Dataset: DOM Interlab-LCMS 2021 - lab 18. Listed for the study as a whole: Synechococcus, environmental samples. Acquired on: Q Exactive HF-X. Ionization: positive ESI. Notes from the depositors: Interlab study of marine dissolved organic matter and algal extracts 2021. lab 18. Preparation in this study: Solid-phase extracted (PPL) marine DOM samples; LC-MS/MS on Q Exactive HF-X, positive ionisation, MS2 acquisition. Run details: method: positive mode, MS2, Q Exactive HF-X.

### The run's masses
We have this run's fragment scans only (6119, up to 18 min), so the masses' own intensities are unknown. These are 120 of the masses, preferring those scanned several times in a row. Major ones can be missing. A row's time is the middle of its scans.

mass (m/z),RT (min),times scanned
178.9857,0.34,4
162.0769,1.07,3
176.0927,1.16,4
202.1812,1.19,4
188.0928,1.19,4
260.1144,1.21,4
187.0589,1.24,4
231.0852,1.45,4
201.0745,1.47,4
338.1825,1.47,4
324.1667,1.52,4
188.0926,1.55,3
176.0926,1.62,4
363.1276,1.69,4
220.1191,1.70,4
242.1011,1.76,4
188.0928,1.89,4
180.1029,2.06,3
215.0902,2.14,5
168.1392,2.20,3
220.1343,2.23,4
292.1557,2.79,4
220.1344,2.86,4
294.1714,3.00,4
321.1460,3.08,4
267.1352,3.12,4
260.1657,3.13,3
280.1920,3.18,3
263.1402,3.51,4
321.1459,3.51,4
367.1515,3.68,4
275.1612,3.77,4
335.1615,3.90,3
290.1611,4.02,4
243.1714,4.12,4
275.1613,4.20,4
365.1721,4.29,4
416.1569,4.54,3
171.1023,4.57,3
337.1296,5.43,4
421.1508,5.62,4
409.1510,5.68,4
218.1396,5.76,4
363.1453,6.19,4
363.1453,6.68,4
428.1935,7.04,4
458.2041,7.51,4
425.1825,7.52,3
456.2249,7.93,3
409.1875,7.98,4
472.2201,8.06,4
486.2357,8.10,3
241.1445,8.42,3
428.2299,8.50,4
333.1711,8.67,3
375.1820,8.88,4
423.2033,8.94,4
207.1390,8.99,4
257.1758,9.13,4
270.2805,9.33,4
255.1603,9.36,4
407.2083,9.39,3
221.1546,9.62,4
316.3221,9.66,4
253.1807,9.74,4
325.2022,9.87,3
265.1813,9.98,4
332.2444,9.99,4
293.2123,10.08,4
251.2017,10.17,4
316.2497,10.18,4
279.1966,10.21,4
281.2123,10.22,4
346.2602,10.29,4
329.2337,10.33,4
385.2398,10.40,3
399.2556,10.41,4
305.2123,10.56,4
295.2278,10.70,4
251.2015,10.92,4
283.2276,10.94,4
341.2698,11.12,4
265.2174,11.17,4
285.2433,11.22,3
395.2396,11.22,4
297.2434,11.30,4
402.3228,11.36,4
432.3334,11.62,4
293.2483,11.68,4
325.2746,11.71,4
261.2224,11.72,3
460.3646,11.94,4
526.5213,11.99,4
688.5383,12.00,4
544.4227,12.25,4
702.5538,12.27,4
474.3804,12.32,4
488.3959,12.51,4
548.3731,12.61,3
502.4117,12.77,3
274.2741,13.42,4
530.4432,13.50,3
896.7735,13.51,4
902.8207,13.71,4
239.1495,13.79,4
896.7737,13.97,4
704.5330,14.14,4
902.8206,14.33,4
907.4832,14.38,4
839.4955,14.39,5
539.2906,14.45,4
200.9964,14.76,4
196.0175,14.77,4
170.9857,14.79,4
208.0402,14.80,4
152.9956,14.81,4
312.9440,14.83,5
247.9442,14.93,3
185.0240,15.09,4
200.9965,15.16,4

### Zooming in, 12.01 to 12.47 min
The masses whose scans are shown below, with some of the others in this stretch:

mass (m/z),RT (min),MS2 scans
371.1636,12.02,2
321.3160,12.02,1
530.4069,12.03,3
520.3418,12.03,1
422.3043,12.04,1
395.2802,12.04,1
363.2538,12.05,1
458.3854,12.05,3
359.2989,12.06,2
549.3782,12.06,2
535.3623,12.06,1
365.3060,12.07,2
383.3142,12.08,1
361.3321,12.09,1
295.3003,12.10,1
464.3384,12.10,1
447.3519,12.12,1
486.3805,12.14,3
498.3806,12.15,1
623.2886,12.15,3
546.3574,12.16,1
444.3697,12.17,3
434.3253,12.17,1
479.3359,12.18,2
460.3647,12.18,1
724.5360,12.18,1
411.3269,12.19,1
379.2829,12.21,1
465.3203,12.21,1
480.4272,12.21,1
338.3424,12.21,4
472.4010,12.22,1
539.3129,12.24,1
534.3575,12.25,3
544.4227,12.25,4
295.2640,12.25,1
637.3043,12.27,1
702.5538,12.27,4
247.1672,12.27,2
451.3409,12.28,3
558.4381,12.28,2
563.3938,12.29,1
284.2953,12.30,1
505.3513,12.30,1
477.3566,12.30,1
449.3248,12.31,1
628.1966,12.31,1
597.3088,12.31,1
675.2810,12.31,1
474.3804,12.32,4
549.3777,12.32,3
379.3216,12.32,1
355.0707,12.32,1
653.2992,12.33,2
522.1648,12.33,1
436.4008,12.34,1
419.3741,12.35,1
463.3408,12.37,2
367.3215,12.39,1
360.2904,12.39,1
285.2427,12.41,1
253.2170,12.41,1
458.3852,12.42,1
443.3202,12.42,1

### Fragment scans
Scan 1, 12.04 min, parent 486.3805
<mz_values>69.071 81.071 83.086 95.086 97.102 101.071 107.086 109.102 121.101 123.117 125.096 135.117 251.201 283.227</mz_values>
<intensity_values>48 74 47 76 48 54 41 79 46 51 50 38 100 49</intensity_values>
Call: C27H52NO6+; most likely C27H48O6 as [M+NH4]+. No structure assigned.
Peaks: 283.227 = C17H31O3+; 251.201 = C16H27O2+; 135.117 = C10H15+; 125.096 = C8H13O+; 123.117 = C9H15+; 121.101 = C9H13+; 109.102 = C8H13+; 107.086 = C8H11+; 97.102 = C7H13+; 95.086 = C7H11+; 83.086 = C6H11+; 81.071 = C6H9+; 69.071 = C5H9+

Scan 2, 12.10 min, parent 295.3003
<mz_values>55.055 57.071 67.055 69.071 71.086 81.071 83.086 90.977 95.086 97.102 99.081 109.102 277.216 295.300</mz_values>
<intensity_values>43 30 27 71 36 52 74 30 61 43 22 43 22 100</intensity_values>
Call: Composition C20H39O+; not identified further.
Peaks: 295.300 = C20H39O+ precursor; 109.102 = C8H13+; 99.081 = C6H11O+; 97.102 = C7H13+; 95.086 = C7H11+; 83.086 = C6H11+; 81.071 = C6H9+; 71.086 = C5H11+; 69.071 = C5H9+; 67.055 = C5H7+; 57.071 = C4H9+; 55.055 = C4H7+

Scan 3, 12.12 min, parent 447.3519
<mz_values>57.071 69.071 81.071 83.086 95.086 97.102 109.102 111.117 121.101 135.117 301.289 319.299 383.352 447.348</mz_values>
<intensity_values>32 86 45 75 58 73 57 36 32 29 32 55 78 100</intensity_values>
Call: By mass alone: 135.117 C10H15+, 121.101 C9H13+, 111.117 C8H15+, 109.102 C8H13+, 97.102 C7H13+, 95.086 C7H11+, 83.086 C6H11+, 81.071 C6H9+, 69.071 C5H9+, 57.071 C4H9+. Ranked ion formulas (unconfirmed): C25H51O4S+ 0.34.

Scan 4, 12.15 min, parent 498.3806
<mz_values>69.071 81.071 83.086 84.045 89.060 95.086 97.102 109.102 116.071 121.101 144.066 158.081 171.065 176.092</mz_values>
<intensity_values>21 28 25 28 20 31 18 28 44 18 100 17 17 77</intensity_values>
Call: C28H52NO6+; most likely C28H51NO6 as [M+H]+. No structure assigned.
Ranked candidates for C28H51NO6 [M+H]+: COC(=O)CCC(NC(=O)CCCCCCCCCCCCCCCCCCC(C)=O)C(=O)OC (in silico): 19%; not listed: 81%
Peaks: 176.092 = C7H14NO4+; 171.065 = C8H11O4+; 158.081 = C7H12NO3+; 144.066 = C6H10NO3+; 121.101 = C9H13+; 116.071 = C5H10NO2+; 109.102 = C8H13+; 97.102 = C7H13+; 95.086 = C7H11+; 84.045 = C4H6NO+; 83.086 = C6H11+; 81.071 = C6H9+; 69.071 = C5H9+

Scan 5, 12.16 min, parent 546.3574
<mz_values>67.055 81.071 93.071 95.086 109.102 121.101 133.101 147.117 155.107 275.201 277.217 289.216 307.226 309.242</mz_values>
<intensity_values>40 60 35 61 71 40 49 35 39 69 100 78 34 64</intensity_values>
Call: Ranked ion formulas (unconfirmed): C28H53NO7P+ 0.54; C35H48NO4+ 0.12. The first would be C28H52NO7P as [M+H]+. Under C28H53NO7P+: assigned product ions: 309.242 C19H33O3+, 307.226 C19H31O3+, 289.216 C19H29O2+, 277.217 C18H29O2+, 275.201 C18H27O2+, 155.107 C9H15O2+, 147.117 C11H15+, 133.101 C10H13+, 121.101 C9H13+, 109.102 C8H13+, 95.086 C7H11+, 93.071 C7H9+, 81.071 C6H9+, 67.055 C5H7+.

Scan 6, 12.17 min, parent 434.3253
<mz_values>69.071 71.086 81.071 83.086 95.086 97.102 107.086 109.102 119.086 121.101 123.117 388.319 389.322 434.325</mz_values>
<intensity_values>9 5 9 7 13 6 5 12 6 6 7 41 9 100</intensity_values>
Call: Mass differences fit CH2O2 to 388.319. By mass alone: 123.117 C9H15+, 121.101 C9H13+, 119.086 C9H11+, 109.102 C8H13+, 107.086 C8H11+, 97.102 C7H13+, 95.086 C7H11+, 83.086 C6H11+, 81.071 C6H9+, 71.086 C5H11+, 69.071 C5H9+. Ranked ion formulas (unconfirmed): C24H45NNaO4+ 0.10; C21H44N3O6+ 0.08.

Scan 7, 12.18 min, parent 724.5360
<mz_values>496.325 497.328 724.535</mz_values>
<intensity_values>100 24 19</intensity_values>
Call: Best ion formula, uncertain: C39H75NNaO9+. Another ion of the same compound would help confirm this.
Peaks: 724.535 = C39H75NNaO9+ precursor; 496.325 = C25H47NNaO7+

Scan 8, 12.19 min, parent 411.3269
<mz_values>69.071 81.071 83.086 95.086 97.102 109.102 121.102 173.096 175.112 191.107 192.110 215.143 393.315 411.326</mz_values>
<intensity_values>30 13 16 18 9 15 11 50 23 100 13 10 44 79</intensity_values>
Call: Composition C28H43O2+; not identified further. Class: Steroids and steroid derivatives.
Ranked candidates: C=C(CCC(C)C1CCC2C3=C(CCC21C)C1(C)CCC(O)CC1=CC3=O)C(C)C as [M+H]+ (in silico): 10%; Ergosterol peroxide, CC(C)C(C)C=CC(C)C1CCC2C1(C)CCC1C23C=CC2(CC(O)CCC12C)OO3 as [M+H-H2O]+: 4%; not listed: 86%
Peaks: 411.326 = C28H43O2+ precursor; 393.315 = C28H41O+ (loss of H2O); 215.143 = C15H19O+; 191.107 = C12H15O2+; 175.112 = C12H15O+; 173.096 = C12H13O+; 121.102 = C9H13+; 109.102 = C8H13+; 97.102 = C7H13+; 95.086 = C7H11+; 83.086 = C6H11+; 81.071 = C6H9+; 69.071 = C5H9+

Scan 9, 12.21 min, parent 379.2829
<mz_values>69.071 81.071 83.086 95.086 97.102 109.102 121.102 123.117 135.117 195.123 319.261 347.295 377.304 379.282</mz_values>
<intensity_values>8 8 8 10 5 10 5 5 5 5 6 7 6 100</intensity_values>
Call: C21H40NaO4+; most likely C21H40O4 as [M+Na]+. No structure assigned.
Peaks: 379.282 = C21H40NaO4+ precursor; 319.261 = C19H36NaO2+ (loss of C2H4O2); 135.117 = C10H15+; 123.117 = C9H15+; 121.102 = C9H13+; 109.102 = C8H13+; 97.102 = C7H13+; 95.086 = C7H11+; 83.086 = C6H11+; 81.071 = C6H9+; 69.071 = C5H9+

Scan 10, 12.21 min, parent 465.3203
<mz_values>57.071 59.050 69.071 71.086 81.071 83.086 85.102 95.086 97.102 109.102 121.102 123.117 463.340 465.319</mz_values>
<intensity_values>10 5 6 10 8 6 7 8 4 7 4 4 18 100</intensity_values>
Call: C25H46NaO6+; most likely C25H46O6 as [M+Na]+. No structure assigned. Another ion of the same compound would help confirm this.
Peaks: 465.319 = C25H46NaO6+ precursor; 123.117 = C9H15+; 121.102 = C9H13+; 109.102 = C8H13+; 97.102 = C7H13+; 95.086 = C7H11+; 85.102 = C6H13+; 83.086 = C6H11+; 81.071 = C6H9+; 71.086 = C5H11+; 69.071 = C5H9+; 59.050 = C3H7O+; 57.071 = C4H9+

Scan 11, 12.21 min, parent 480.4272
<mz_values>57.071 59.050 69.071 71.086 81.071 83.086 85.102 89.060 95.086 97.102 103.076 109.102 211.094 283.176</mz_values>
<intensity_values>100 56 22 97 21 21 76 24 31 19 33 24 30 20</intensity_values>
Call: Best ion formula, uncertain: C26H58NO6+.
Peaks: 109.102 = C8H13+; 103.076 = C5H11O2+; 97.102 = C7H13+; 95.086 = C7H11+; 85.102 = C6H13+; 83.086 = C6H11+; 81.071 = C6H9+; 71.086 = C5H11+; 69.071 = C5H9+; 59.050 = C3H7O+; 57.071 = C4H9+

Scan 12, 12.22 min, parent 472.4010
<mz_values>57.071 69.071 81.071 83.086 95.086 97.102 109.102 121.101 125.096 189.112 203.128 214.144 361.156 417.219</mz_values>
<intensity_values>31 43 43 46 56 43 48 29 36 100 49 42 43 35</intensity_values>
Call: Composition C27H54NO5+; not identified further.
Peaks: 214.144 = C11H20NO3+; 203.128 = C10H19O4+; 189.112 = C9H17O4+; 125.096 = C8H13O+; 121.101 = C9H13+; 109.102 = C8H13+; 97.102 = C7H13+; 95.086 = C7H11+; 83.086 = C6H11+; 81.071 = C6H9+; 69.071 = C5H9+; 57.071 = C4H9+

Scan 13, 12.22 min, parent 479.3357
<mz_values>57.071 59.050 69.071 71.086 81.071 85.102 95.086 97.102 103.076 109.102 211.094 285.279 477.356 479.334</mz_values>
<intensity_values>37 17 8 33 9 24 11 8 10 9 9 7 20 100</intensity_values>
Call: Best ion formula, uncertain: C26H48NaO6+.
Peaks: 479.334 = C26H48NaO6+ precursor; 285.279 = C18H37O2+; 211.094 = C9H16NaO4+; 109.102 = C8H13+; 103.076 = C5H11O2+; 97.102 = C7H13+; 95.086 = C7H11+; 85.102 = C6H13+; 81.071 = C6H9+; 71.086 = C5H11+; 69.071 = C5H9+; 59.050 = C3H7O+; 57.071 = C4H9+

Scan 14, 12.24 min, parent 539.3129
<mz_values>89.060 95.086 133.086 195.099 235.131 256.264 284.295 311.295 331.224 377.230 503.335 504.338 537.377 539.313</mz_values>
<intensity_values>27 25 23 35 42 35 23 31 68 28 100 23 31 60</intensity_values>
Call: Mass differences fit HCl to 503.335. By mass alone: 95.086 C7H11+, 89.060 C4H9O2+. Commonly read as 89.060 (polyethylene glycol unit), though other structures fit.

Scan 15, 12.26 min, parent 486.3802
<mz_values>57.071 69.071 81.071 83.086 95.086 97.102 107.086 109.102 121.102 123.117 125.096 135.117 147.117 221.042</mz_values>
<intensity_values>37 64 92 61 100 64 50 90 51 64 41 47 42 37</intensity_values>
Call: C27H52NO6+; most likely C27H48O6 as [M+NH4]+. No structure assigned.
Peaks: 147.117 = C11H15+; 135.117 = C10H15+; 125.096 = C8H13O+; 123.117 = C9H15+; 121.102 = C9H13+; 109.102 = C8H13+; 107.086 = C8H11+; 97.102 = C7H13+; 95.086 = C7H11+; 83.086 = C6H11+; 81.071 = C6H9+; 69.071 = C5H9+; 57.071 = C4H9+

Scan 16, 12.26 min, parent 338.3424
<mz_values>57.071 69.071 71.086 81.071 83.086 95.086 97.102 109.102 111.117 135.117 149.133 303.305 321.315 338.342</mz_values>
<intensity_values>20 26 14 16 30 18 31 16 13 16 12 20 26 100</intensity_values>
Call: Composition C22H44NO+; not identified further. Class: Fatty Acyls.
Peaks: 338.342 = C22H44NO+ precursor; 321.315 = C22H41O+ (loss of NH3); 303.305 = C22H39+ (loss of H2O + NH3); 149.133 = C11H17+; 135.117 = C10H15+; 111.117 = C8H15+; 109.102 = C8H13+; 97.102 = C7H13+; 95.086 = C7H11+; 83.086 = C6H11+; 81.071 = C6H9+; 71.086 = C5H11+; 69.071 = C5H9+; 57.071 = C4H9+

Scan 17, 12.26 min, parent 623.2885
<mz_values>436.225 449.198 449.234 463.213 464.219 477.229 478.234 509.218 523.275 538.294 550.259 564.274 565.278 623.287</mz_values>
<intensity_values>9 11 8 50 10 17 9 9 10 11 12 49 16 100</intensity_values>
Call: Best ion formula, uncertain: C36H39N4O6+. Class: Tetrapyrroles and derivatives.
Peaks: 623.287 = C36H39N4O6+ precursor; 550.259 = C35H36NO5+ (loss of CH3N3O); 538.294 = C33H38N4O3+•; 523.275 = C32H35N4O3+; 509.218 = C30H29N4O4+; 478.234 = C27H32N3O5+; 477.229 = C30H29N4O2+; 464.219 = C26H30N3O5+; 436.225 = C25H30N3O4+

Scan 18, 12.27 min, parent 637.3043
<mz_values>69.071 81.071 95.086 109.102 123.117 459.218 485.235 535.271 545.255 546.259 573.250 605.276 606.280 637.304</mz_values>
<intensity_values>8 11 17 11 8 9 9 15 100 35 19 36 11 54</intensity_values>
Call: C37H41N4O6+; most likely C37H40N4O6 as [M+H]+. No structure assigned. Class: Tetrapyrroles and derivatives.
Peaks: 637.304 = C37H41N4O6+ precursor; 605.276 = C36H37N4O5+ (loss of CH4O); 573.250 = C35H33N4O4+; 545.255 = C34H33N4O3+ (loss of C3H8O3); 535.271 = C33H35N4O3+; 123.117 = C9H15+; 109.102 = C8H13+; 95.086 = C7H11+; 81.071 = C6H9+; 69.071 = C5H9+

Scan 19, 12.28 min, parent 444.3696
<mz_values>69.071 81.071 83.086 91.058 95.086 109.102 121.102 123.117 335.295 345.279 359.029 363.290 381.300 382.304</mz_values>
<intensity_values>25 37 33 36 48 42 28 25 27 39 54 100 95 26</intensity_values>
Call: C25H50NO5+; most likely C25H46O5 as [M+NH4]+. No structure assigned.
Peaks: 381.300 = C23H41O4+; 363.290 = C23H39O3+; 345.279 = C23H37O2+; 335.295 = C22H39O2+; 123.117 = C9H15+; 121.102 = C9H13+; 109.102 = C8H13+; 95.086 = C7H11+; 83.086 = C6H11+; 81.071 = C6H9+; 69.071 = C5H9+

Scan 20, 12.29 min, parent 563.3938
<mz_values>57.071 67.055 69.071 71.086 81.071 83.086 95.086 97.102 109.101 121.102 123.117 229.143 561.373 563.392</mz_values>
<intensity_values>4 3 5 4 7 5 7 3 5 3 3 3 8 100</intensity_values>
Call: C31H56NaO7+; most likely C31H56O7 as [M+Na]+. No structure assigned. Another ion of the same compound would help confirm this.
Peaks: 563.392 = C31H56NaO7+ precursor; 229.143 = C12H21O4+; 123.117 = C9H15+; 121.102 = C9H13+; 109.101 = C8H13+; 97.102 = C7H13+; 95.086 = C7H11+; 83.086 = C6H11+; 81.071 = C6H9+; 71.086 = C5H11+; 69.071 = C5H9+; 67.055 = C5H7+; 57.071 = C4H9+

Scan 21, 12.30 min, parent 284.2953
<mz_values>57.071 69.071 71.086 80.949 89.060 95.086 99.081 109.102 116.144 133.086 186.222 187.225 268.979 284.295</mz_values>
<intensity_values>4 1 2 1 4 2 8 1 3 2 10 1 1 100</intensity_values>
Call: C18H38NO+; most likely C18H37NO as [M+H]+. No structure assigned.
Peaks: 284.295 = C18H38NO+ precursor; 186.222 = C12H28N+ (loss of C6H10O); 116.144 = C7H18N+; 109.102 = C8H13+; 99.081 = C6H11O+; 95.086 = C7H11+; 71.086 = C5H11+; 69.071 = C5H9+; 57.071 = C4H9+

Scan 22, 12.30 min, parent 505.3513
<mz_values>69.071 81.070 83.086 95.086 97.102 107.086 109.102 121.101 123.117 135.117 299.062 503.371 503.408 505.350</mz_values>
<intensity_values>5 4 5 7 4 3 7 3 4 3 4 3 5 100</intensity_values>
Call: By mass alone: 135.117 C10H15+, 123.117 C9H15+, 121.101 C9H13+, 109.102 C8H13+, 107.086 C8H11+, 97.102 C7H13+, 95.086 C7H11+, 83.086 C6H11+, 81.070 C6H9+, 69.071 C5H9+.

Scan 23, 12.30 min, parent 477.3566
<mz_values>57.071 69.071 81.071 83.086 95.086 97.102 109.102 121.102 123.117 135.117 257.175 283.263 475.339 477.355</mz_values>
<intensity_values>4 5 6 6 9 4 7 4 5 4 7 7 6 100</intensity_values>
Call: Best ion formula, uncertain: C27H50NaO5+. Another ion of the same compound would help confirm this.
Peaks: 477.355 = C27H50NaO5+ precursor; 283.263 = C18H35O2+; 257.175 = C14H25O4+; 135.117 = C10H15+; 123.117 = C9H15+; 121.102 = C9H13+; 109.102 = C8H13+; 97.102 = C7H13+; 95.086 = C7H11+; 83.086 = C6H11+; 81.071 = C6H9+; 69.071 = C5H9+; 57.071 = C4H9+

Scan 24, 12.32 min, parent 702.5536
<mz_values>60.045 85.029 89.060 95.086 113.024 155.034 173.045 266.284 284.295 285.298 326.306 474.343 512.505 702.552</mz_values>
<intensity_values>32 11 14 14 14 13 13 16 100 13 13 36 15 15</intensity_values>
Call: Best ion formula, uncertain: C39H76NO9+.
Peaks: 702.552 = C39H76NO9+ precursor; 512.505 = C32H66NO3+; 474.343 = C25H48NO7+; 326.306 = C20H40NO2+; 284.295 = C18H38NO+; 266.284 = C18H36N+; 173.045 = C7H9O5+; 155.034 = C7H7O4+; 113.024 = C5H5O3+; 95.086 = C7H11+; 85.029 = C4H5O2+; 60.045 = C2H6NO+

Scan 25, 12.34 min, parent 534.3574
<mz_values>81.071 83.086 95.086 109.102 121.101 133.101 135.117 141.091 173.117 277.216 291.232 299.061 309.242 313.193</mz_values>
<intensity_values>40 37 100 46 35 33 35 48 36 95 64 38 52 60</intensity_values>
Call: By mass alone: 135.117 C10H15+, 133.101 C10H13+, 121.101 C9H13+, 109.102 C8H13+, 95.086 C7H11+, 83.086 C6H11+, 81.071 C6H9+.

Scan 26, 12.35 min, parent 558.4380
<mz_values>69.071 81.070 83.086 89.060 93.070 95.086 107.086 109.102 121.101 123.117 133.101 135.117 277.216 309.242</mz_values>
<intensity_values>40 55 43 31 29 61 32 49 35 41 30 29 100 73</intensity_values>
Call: Appears at about the same time as scan 20, and together they fit one molecule, C31H56O7, as [M+Na]+ there and [M+NH4]+ here. The ion is then C31H60NO7+.
Peaks: 309.242 = C19H33O3+; 277.216 = C18H29O2+; 135.117 = C10H15+; 133.101 = C10H13+; 123.117 = C9H15+; 121.101 = C9H13+; 109.102 = C8H13+; 107.086 = C8H11+; 95.086 = C7H11+; 93.070 = C7H9+; 83.086 = C6H11+; 81.070 = C6H9+; 69.071 = C5H9+

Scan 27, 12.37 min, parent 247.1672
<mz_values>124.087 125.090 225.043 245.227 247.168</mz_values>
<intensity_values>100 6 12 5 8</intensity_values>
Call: Composition C12H19N6+; not identified further.
Peaks: 247.168 = C12H19N6+ precursor; 124.087 = C6H10N3+

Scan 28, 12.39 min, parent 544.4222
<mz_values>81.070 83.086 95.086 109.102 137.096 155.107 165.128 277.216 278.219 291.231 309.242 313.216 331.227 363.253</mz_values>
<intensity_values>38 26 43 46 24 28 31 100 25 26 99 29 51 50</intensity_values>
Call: Best ion formula, uncertain: C30H58NO7+.
Peaks: 309.242 = C19H33O3+; 291.231 = C19H31O2+; 277.216 = C18H29O2+; 165.128 = C11H17O+; 155.107 = C9H15O2+; 137.096 = C9H13O+; 109.102 = C8H13+; 95.086 = C7H11+; 83.086 = C6H11+; 81.070 = C6H9+

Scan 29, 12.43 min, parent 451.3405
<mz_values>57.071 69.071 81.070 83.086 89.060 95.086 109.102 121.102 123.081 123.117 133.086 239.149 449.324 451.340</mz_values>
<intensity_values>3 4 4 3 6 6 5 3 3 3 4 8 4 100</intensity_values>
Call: By mass alone: 123.117 C9H15+, 121.102 C9H13+, 109.102 C8H13+, 95.086 C7H11+, 89.060 C4H9O2+, 83.086 C6H11+, 81.070 C6H9+, 69.071 C5H9+, 57.071 C4H9+. Commonly read as 89.060 (polyethylene glycol unit), though other structures fit. Ranked ion formulas (unconfirmed): C22H47N2O7+ 0.13.

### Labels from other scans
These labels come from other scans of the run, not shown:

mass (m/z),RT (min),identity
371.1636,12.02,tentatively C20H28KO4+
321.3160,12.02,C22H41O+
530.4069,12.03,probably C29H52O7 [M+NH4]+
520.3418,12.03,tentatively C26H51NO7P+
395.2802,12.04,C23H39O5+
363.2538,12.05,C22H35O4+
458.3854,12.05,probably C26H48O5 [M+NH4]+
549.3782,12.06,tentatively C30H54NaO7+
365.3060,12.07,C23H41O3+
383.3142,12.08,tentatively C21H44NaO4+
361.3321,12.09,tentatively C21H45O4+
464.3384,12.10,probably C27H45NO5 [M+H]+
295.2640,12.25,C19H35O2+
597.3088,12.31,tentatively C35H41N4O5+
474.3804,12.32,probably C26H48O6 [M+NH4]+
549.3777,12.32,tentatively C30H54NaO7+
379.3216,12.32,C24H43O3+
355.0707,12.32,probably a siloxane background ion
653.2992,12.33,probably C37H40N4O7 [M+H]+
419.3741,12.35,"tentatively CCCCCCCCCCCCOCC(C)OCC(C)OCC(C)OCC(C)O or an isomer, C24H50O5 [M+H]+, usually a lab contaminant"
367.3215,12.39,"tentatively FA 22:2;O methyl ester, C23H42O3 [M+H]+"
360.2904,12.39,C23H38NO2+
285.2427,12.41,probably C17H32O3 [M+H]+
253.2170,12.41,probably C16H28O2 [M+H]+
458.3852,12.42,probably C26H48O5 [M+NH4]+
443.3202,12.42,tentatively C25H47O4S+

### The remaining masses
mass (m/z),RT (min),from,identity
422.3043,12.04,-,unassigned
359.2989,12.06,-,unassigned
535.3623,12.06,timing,probably [M+Na]+ of the molecule that gives 530.4069 (C29H52O7)
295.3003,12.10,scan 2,C20H39O+
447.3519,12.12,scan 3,unassigned
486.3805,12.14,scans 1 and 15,probably C27H48O6 [M+NH4]+
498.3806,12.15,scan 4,probably C28H51NO6 [M+H]+
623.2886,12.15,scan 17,tentatively C36H39N4O6+
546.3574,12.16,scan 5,unassigned
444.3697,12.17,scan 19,probably C25H46O5 [M+NH4]+
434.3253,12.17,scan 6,unassigned
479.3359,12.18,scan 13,tentatively C26H48NaO6+
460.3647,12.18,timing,probably [M+NH4]+ of the molecule that gives 465.3203 (C25H46O6)
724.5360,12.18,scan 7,tentatively C39H75NNaO9+
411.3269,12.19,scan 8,C28H43O2+
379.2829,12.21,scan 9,probably C21H40O4 [M+Na]+
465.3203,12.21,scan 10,probably C25H46O6 [M+Na]+
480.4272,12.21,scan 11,tentatively C26H58NO6+
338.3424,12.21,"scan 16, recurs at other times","C22H44NO+ (perhaps background, or a peak's tail)"
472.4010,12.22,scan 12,C27H54NO5+
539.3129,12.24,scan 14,unassigned
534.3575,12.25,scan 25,unassigned
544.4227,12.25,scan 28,tentatively C30H58NO7+
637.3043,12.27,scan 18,probably C37H40N4O6 [M+H]+
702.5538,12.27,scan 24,tentatively C39H76NO9+
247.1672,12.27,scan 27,C12H19N6+
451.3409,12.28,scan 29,unassigned
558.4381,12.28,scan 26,probably C31H56O7 [M+NH4]+
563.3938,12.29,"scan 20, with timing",probably [M+Na]+ of the molecule that gives 558.4381 (C31H56O7)
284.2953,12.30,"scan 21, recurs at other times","probably C18H37NO [M+H]+ (perhaps background, or a peak's tail)"
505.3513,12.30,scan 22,unassigned
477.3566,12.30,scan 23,tentatively C27H50NaO5+
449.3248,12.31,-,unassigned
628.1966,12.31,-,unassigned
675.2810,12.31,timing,probably [M+Na]+ of the molecule that gives 653.2992 (C37H40N4O7)
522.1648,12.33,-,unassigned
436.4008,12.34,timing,"probably [M+NH4]+ of the molecule that gives 419.3741 (tentatively CCCCCCCCCCCCOCC(C)OCC(C)OCC(C)OCC(C)O or an isomer), usually a lab contaminant"
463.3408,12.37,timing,probably [M+Na]+ of the molecule that gives 458.3852 (C26H48O5)

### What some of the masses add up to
- At 12.03 min, 2 masses probably come from one molecule, C29H52O7: 530.4069 [M+NH4]+ and 535.3623 [M+Na]+.
- At 12.21 min, 2 masses probably come from one molecule, C25H46O6: 465.3203 [M+Na]+ and 460.3647 [M+NH4]+.
- At 12.28 min, 2 masses probably come from one molecule, C31H56O7: 558.4381 [M+NH4]+ and 563.3938 [M+Na]+.
- At 12.33 min, 2 masses probably come from one molecule, C37H40N4O7: 653.2992 [M+H]+ and 675.2810 [M+Na]+.
- At 12.35 min, 2 masses probably come from one molecule, tentatively CCCCCCCCCCCCOCC(C)OCC(C)OCC(C)OCC(C)O or an isomer (C24H50O5), usually a lab contaminant: 419.3741 [M+H]+ and 436.4008 [M+NH4]+.
- At 12.42 min, 2 masses probably come from one molecule, C26H48O5: 458.3852 [M+NH4]+ and 463.3408 [M+Na]+.